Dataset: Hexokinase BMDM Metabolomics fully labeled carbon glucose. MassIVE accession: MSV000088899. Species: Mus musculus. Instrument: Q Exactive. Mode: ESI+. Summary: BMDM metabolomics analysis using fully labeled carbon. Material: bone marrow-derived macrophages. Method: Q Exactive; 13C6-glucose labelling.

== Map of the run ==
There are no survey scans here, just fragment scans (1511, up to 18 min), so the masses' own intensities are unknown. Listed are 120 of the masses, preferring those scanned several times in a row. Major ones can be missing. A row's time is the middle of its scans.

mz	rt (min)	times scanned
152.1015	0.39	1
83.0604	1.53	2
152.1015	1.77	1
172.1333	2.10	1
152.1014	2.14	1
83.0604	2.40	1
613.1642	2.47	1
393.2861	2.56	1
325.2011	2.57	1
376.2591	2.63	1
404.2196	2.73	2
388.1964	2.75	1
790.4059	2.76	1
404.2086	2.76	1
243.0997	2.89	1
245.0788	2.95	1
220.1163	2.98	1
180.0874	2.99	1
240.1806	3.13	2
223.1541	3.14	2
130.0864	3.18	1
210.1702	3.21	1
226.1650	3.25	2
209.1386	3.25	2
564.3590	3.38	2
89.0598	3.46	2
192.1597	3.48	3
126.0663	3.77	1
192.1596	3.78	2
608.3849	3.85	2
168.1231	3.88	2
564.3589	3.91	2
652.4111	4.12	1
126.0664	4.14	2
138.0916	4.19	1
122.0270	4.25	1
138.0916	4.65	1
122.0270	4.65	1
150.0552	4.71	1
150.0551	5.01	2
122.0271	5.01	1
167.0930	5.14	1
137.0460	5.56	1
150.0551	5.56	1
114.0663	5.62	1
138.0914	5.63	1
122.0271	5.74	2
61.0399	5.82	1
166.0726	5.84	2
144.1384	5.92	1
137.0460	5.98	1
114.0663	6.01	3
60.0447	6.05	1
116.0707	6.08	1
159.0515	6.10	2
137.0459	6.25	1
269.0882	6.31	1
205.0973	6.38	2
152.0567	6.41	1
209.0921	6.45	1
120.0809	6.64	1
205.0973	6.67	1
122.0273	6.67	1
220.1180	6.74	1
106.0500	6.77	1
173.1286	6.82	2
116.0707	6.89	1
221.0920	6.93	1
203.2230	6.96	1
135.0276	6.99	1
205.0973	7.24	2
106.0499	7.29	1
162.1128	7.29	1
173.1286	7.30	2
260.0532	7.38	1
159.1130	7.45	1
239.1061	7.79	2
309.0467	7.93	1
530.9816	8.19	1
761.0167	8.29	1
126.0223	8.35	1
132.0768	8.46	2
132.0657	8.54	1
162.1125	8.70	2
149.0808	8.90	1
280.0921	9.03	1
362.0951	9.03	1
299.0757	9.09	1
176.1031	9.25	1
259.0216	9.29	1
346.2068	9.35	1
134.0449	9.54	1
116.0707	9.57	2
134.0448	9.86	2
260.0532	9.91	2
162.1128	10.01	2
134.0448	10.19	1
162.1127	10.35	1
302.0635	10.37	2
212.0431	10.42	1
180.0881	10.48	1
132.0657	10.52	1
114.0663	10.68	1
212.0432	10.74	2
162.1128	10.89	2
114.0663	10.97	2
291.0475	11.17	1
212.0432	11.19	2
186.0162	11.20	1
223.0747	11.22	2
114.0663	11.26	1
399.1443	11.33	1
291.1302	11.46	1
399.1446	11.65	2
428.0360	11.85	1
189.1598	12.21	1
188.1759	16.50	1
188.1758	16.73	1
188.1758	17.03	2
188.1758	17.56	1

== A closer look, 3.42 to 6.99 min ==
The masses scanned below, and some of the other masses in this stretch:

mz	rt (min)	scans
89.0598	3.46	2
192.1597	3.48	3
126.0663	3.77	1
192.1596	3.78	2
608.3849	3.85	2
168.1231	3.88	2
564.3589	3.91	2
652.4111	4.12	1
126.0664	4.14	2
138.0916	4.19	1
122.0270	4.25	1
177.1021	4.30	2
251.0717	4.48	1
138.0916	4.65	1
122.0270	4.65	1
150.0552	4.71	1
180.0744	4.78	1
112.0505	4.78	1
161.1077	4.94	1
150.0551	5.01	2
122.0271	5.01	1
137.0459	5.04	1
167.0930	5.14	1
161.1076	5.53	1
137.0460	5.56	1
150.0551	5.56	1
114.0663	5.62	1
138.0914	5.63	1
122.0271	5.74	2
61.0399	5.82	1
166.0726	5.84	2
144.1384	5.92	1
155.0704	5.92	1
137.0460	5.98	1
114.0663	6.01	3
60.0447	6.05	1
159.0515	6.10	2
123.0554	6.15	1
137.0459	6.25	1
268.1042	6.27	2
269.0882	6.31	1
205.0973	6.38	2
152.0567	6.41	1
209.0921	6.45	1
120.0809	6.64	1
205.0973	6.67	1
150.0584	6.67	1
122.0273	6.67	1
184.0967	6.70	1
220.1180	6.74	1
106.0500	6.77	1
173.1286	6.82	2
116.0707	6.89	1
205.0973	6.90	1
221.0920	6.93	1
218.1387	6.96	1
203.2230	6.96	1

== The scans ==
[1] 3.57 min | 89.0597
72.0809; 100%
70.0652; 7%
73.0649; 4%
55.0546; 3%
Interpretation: Best ion formula, uncertain: C4H9O2+. Possibly formed in the source. Some main peaks are unassigned, so the spectrum may be mixed.

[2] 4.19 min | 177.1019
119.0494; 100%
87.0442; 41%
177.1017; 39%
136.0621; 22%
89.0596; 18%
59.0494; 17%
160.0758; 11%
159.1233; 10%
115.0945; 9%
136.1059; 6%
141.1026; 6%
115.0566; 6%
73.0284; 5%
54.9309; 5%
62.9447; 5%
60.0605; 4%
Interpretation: Best ion formula, uncertain: C10H13N2O+.
Peak assignments: 59.0494: C3H7O+; 119.0494: C8H7O+ loss of C2H6N2; 160.0758: C10H10NO+ loss of NH3; 177.1017: C10H13N2O+ precursor

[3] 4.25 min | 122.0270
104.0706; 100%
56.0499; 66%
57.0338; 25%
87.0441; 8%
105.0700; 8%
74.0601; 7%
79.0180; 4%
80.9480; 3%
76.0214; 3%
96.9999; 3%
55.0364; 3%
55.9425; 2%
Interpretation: Ion formula C3H8NO2S+; adduct and structure open.

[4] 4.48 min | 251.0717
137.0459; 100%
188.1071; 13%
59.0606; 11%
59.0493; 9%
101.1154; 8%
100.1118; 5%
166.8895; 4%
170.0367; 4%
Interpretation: By mass alone: 137.0459 C5H5N4O+, 59.0606 C2H7N2+, 59.0493 C3H7O+.

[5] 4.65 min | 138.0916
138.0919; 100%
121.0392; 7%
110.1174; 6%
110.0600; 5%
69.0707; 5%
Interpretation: Best ion formula, uncertain: C8H12NO+.

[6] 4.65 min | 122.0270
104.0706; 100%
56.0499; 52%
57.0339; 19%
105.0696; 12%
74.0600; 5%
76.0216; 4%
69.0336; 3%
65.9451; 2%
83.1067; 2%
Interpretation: Ion formula C3H8NO2S+; adduct and structure open.

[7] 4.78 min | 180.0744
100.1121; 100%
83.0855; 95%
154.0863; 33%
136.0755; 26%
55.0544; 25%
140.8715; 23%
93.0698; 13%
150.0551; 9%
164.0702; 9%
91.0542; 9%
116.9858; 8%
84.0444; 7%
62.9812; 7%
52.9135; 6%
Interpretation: Ion formula C6H11N3NaO2+; adduct and structure open. This ion alone may not settle the call. Some main peaks are unassigned, so the spectrum may be mixed.

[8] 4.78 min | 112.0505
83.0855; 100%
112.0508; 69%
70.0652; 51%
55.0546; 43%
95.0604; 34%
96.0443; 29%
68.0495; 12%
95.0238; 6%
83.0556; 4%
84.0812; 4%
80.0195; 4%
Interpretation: C4H6N3O+; most likely C4H5N3O as [M+H]+. No structure assigned.

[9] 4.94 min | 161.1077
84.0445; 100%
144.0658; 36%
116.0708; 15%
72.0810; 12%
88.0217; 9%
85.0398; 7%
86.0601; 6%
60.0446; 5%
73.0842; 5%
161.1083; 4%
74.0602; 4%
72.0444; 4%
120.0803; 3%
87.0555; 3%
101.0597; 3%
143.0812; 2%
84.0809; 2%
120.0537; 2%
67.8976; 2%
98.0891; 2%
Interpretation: Unknown.

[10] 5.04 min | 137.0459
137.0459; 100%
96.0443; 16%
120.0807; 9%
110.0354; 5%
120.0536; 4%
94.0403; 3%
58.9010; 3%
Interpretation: Best ion formula, uncertain: C5H5N4O+.

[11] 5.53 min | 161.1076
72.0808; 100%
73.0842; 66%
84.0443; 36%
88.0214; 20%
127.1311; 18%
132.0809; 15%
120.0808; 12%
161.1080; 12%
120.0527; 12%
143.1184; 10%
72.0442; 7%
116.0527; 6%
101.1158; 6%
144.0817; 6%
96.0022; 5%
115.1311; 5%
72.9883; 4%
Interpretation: Best ion formula, uncertain: C10H13N2+. This spectrum alone may not be enough to confirm it. Some main peaks are unassigned, so the spectrum may be mixed.

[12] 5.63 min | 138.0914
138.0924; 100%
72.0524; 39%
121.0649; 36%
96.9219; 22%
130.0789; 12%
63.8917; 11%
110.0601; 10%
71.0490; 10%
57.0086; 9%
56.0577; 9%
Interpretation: C8H12NO+; most likely C8H11NO as [M+H]+. No structure assigned.

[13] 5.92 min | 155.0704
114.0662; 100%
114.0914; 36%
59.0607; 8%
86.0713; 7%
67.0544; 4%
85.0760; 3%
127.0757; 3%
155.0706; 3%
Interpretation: Best ion formula, uncertain: C8H11O3+. This spectrum alone may not be enough to confirm it.

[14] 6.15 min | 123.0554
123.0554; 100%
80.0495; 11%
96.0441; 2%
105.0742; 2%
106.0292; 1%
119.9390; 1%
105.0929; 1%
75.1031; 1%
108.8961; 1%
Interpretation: [M+H]+ of C6H6N2O; a weak lead is Nicotinamide, NC(=O)c1cccnc1 or something close to it. Likely class: Pyridines and derivatives.
Peak assignments: 80.0495: C5H6N+ loss of HNCO; 96.0441: C5H6NO+ loss of HCN; 106.0292: C6H4NO+ loss of NH3; 123.0554: C6H7N2O+ precursor
Chance of each structure for C6H6N2O [M+H]+: Nicotinamide, NC(=O)c1cccnc1, p=44%; Isonicotinamide, NC(=O)c1ccncc1, p=3%; other, p=53%

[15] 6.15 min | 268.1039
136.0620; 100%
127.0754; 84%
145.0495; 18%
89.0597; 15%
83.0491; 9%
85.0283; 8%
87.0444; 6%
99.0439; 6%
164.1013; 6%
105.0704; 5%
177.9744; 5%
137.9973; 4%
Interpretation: Best ion formula, uncertain: C10H14N5O4+. This spectrum alone may not be enough to confirm it.
Peak assignments: 83.0491: C5H7O+; 85.0283: C4H5O2+; 87.0444: C4H7O2+; 89.0597: C4H9O2+; 99.0439: C5H7O2+; 127.0754: C7H11O2+; 136.0620: C5H6N5+; 145.0495: C6H9O4+
Chance of each structure for C10H13N5O4 [M+H]+: Adenosine, Nc1ncnc2c1ncn2C1OC(CO)C(O)C1O, p=22%; other, p=78%

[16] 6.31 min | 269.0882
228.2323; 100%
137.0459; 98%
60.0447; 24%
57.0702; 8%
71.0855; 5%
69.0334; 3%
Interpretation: Neutral losses: C5H8O4 to 137.0459. By mass alone: 137.0459 C5H5N4O+, 71.0855 C5H11+, 60.0447 C2H6NO+, 57.0702 C4H9+.

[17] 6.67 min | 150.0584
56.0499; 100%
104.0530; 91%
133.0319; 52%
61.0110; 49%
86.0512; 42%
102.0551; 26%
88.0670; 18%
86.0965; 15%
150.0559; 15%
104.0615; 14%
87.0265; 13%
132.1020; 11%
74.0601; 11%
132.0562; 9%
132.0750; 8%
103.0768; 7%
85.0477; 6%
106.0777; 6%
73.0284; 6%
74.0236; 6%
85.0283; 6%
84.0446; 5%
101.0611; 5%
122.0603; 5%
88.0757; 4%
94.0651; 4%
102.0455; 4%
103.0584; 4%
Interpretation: Level 3: C5H11NO2S | [M+H]+ | Methionine or isomer | CSCCC(N)C(=O)O.
Peak assignments: 56.0499: C3H6N+ loss of C2H6O2S; 61.0110: C2H5S+ loss of C3H7NO2; 74.0236: C2H4NO2+ loss of C3H8S; 74.0601: C3H8NO+ loss of C2H4OS; 84.0446: C4H6NO+; 85.0283: C4H5O2+; 87.0265: C4H7S+ loss of CH5NO2; 102.0551: C4H8NO2+ loss of CH4S; 104.0530: C4H10NS+ loss of CH2O2; 133.0319: C5H9O2S+ loss of NH3

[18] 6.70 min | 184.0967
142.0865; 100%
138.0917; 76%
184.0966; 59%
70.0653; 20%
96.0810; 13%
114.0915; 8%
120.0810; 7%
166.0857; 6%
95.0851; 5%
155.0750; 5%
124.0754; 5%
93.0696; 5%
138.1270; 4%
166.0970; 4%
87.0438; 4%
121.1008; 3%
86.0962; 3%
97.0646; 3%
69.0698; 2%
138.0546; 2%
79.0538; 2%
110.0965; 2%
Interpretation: C9H14NO3+; most likely C9H13NO3 as [M+H]+. No structure assigned.
Peak assignments: 70.0653: C4H8N+; 93.0696: C7H9+ loss of C2H5NO3; 95.0851: C7H11+ loss of C2H3NO3; 96.0810: C6H10N+ loss of C3H4O3; 114.0915: C6H12NO+ loss of C3H2O2; 120.0810: C8H10N+ loss of CH2O2 + H2O; 124.0754: C7H10NO+ loss of C2H4O2; 138.0917: C8H12NO+ loss of CH2O2; 142.0865: C7H12NO2+ loss of C2H2O; 166.0857: C9H12NO2+ loss of H2O; 184.0966: C9H14NO3+ precursor

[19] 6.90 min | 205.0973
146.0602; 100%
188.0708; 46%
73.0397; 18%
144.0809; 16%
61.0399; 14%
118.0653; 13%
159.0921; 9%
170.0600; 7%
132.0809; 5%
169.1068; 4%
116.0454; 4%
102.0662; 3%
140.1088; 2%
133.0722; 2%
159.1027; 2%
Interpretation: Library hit: Tryptophan; C11H12N2O2; [M+H]+; NC(Cc1c[nH]c2ccccc12)C(=O)O. Isomers are not excluded.
Peak assignments: 118.0653: C8H8N+ (*c1c[nH]c2ccccc12); 132.0809: C9H10N+ (*Cc1c[nH]c2ccccc12); 144.0809: C10H10N+ loss of CH3NO2; 146.0602: C9H8NO+ loss of C2H5NO; 159.0921: C10H11N2+ tryptophan immonium; 170.0600: C11H8NO+ loss of H2O + NH3; 188.0708: C11H10NO2+ loss of NH3

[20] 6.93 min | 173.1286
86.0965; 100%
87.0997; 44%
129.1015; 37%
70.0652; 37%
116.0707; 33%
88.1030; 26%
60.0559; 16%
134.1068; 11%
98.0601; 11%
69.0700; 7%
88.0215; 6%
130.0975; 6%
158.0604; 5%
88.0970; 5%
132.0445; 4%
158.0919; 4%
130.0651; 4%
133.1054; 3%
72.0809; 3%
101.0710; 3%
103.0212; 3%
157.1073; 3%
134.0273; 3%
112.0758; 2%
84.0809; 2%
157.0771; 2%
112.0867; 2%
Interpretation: Ion formula C8H17N2O2+; adduct and structure open.
Peak assignments: 69.0700: C5H9+; 70.0652: C4H8N+; 86.0965: C5H12N+ loss of C3H5NO2; 98.0601: C5H8NO+ loss of C3H9NO; 116.0707: C5H10NO2+ loss of C3H7N; 129.1015: C6H13N2O+ loss of C2H4O

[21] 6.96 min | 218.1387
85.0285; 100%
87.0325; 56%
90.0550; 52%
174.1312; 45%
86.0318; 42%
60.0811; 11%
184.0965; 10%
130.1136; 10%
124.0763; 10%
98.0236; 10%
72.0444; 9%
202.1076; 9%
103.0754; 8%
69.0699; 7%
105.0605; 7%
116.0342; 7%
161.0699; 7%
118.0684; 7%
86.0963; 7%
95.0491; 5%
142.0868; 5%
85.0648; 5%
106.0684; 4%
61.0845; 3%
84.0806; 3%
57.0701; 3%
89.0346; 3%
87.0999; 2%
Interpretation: Ion formula C10H20NO4+; adduct and structure open.
Peak assignments: 60.0811: C3H10N+; 69.0699: C5H9+; 72.0444: C3H6NO+; 85.0285: C4H5O2+; 85.0648: C5H9O+; 86.0963: C5H12N+; 90.0550: C3H8NO2+; 95.0491: C6H7O+; 98.0236: C4H4NO2+; 103.0754: C5H11O2+; 116.0342: C4H6NO3+; 124.0763: C7H10NO+; 142.0868: C7H12NO2+ loss of C3H8O2; 184.0965: C9H14NO3+; 202.1076: C9H16NO4+ loss of CH4

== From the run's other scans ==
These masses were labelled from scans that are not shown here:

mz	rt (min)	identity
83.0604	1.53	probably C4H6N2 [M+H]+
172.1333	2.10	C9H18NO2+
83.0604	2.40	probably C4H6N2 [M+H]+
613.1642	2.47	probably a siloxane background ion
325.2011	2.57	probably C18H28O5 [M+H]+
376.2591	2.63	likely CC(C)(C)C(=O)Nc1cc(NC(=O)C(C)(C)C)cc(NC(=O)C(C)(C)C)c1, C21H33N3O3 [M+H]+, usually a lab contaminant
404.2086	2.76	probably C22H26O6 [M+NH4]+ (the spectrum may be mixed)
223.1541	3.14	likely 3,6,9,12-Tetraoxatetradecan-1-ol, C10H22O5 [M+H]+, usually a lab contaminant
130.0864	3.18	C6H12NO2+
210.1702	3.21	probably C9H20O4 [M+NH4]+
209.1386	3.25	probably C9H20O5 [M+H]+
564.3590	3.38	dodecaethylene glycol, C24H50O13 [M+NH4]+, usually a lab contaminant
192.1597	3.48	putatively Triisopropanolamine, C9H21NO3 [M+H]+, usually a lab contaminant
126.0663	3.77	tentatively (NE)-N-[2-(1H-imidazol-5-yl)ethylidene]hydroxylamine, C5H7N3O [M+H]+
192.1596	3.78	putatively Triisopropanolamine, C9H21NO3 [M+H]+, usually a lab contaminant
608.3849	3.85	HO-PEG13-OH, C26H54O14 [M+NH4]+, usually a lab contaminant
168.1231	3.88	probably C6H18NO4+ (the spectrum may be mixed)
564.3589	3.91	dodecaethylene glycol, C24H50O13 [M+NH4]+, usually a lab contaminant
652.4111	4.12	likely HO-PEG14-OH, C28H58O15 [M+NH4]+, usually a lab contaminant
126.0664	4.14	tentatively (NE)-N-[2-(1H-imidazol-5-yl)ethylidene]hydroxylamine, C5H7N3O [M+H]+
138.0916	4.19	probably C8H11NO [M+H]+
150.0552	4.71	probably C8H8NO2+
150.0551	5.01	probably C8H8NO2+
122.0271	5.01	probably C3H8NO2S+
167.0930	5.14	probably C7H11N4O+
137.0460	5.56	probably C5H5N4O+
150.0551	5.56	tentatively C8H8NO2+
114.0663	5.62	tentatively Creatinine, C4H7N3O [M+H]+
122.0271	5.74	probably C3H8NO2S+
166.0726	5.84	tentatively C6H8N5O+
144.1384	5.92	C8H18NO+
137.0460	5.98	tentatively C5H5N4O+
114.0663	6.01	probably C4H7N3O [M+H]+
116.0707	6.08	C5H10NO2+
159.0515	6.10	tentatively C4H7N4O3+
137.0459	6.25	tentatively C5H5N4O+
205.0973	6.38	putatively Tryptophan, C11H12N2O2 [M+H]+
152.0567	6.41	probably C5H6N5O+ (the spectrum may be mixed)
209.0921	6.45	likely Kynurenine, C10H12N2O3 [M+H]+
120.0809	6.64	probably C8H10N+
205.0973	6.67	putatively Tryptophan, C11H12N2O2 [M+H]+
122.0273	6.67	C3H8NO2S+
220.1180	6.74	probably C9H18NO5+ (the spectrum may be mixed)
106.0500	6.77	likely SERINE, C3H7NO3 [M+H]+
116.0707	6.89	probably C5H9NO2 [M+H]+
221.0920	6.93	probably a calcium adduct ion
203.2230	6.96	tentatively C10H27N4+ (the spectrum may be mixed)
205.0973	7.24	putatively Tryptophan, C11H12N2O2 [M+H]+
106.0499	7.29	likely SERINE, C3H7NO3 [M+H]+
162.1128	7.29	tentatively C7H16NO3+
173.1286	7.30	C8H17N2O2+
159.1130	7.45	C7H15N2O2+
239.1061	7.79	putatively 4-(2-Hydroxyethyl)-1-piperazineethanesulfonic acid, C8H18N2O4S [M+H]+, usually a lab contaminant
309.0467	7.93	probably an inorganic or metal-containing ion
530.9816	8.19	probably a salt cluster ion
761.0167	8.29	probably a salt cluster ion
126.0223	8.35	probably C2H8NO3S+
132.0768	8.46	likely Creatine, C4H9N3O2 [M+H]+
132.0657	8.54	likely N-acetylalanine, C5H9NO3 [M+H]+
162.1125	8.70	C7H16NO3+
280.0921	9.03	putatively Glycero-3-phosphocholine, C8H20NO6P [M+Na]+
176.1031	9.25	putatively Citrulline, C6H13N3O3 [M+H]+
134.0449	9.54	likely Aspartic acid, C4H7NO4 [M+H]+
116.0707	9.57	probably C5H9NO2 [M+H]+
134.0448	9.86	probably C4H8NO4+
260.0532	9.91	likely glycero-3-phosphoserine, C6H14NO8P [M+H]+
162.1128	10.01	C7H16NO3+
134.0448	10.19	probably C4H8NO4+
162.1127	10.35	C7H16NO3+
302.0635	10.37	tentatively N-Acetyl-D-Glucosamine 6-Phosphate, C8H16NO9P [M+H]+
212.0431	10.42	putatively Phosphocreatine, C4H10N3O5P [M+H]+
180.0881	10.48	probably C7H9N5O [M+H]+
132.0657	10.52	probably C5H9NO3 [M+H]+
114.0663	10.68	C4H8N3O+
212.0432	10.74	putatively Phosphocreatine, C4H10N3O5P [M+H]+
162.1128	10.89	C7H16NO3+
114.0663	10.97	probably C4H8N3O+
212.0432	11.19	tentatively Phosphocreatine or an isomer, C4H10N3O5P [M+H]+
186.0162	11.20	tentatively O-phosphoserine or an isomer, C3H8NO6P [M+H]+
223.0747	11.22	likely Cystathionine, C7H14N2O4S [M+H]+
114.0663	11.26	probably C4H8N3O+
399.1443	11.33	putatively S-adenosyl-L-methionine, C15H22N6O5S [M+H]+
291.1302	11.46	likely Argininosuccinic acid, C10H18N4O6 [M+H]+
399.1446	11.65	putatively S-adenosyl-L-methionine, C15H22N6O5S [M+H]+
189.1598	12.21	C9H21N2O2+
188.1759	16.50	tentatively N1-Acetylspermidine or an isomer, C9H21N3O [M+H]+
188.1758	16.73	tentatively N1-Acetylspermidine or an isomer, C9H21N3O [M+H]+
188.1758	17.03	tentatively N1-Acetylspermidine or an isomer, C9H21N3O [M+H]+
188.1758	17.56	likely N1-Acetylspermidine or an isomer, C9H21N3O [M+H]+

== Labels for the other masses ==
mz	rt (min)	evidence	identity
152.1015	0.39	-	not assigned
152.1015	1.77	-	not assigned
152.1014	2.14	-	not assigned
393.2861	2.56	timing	probably [M+NH4]+ of the molecule that gives 376.2591 (C21H33N3O3), usually a lab contaminant
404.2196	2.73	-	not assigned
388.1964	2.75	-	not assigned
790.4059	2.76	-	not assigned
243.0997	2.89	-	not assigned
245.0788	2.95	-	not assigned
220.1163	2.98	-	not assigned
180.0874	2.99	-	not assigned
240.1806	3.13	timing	probably [M+NH4]+ of the molecule that gives 223.1541 (likely 3,6,9,12-Tetraoxatetradecan-1-ol), usually a lab contaminant
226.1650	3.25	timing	probably [M+NH4]+ of the molecule that gives 209.1386 (C9H20O5)
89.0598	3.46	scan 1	tentatively C4H9O2+ (the spectrum may be mixed)
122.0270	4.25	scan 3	probably C3H8NO2S+
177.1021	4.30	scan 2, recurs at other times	tentatively C10H13N2O+ (perhaps background, or a peak's tail)
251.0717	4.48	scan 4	not assigned
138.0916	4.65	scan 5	tentatively C8H12NO+
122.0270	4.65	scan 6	probably C3H8NO2S+
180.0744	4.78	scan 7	probably C6H11N3NaO2+ (the spectrum may be mixed)
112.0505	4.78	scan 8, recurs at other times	probably C4H5N3O [M+H]+ (perhaps background, or a peak's tail)
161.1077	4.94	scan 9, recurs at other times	not assigned (perhaps background, or a peak's tail)
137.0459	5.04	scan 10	tentatively C5H5N4O+
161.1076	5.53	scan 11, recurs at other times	tentatively C10H13N2+ (the spectrum may be mixed) (perhaps background, or a peak's tail)
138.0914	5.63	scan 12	probably C8H11NO [M+H]+
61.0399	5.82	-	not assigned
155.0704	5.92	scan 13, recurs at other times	tentatively C8H11O3+ (perhaps background, or a peak's tail)
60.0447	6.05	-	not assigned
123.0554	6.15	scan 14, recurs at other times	tentatively Nicotinamide or an isomer, C6H6N2O [M+H]+ (perhaps background, or a peak's tail)
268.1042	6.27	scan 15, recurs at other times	tentatively C10H14N5O4+ (perhaps background, or a peak's tail)
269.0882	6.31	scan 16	not assigned
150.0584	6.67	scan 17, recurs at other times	tentatively Methionine or an isomer, C5H11NO2S [M+H]+ (perhaps background, or a peak's tail)
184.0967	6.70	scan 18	probably C9H13NO3 [M+H]+
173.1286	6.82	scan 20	C8H17N2O2+
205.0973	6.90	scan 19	putatively Tryptophan, C11H12N2O2 [M+H]+
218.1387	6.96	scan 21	C10H20NO4+
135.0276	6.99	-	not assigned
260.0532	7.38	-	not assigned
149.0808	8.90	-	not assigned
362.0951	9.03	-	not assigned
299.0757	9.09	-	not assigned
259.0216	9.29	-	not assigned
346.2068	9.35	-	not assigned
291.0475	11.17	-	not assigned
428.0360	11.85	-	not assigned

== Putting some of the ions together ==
- At 2.63 min, 2 masses probably come from one molecule, likely CC(C)(C)C(=O)Nc1cc(NC(=O)C(C)(C)C)cc(NC(=O)C(C)(C)C)c1 (C21H33N3O3), usually a lab contaminant: 376.2591 [M+H]+ and 393.2861 [M+NH4]+.
- At 3.14 min, 2 masses probably come from one molecule, likely 3,6,9,12-Tetraoxatetradecan-1-ol (C10H22O5), usually a lab contaminant: 223.1541 [M+H]+ and 240.1806 [M+NH4]+.
- At 3.25 min, 2 masses probably come from one molecule, C9H20O5: 209.1386 [M+H]+ and 226.1650 [M+NH4]+.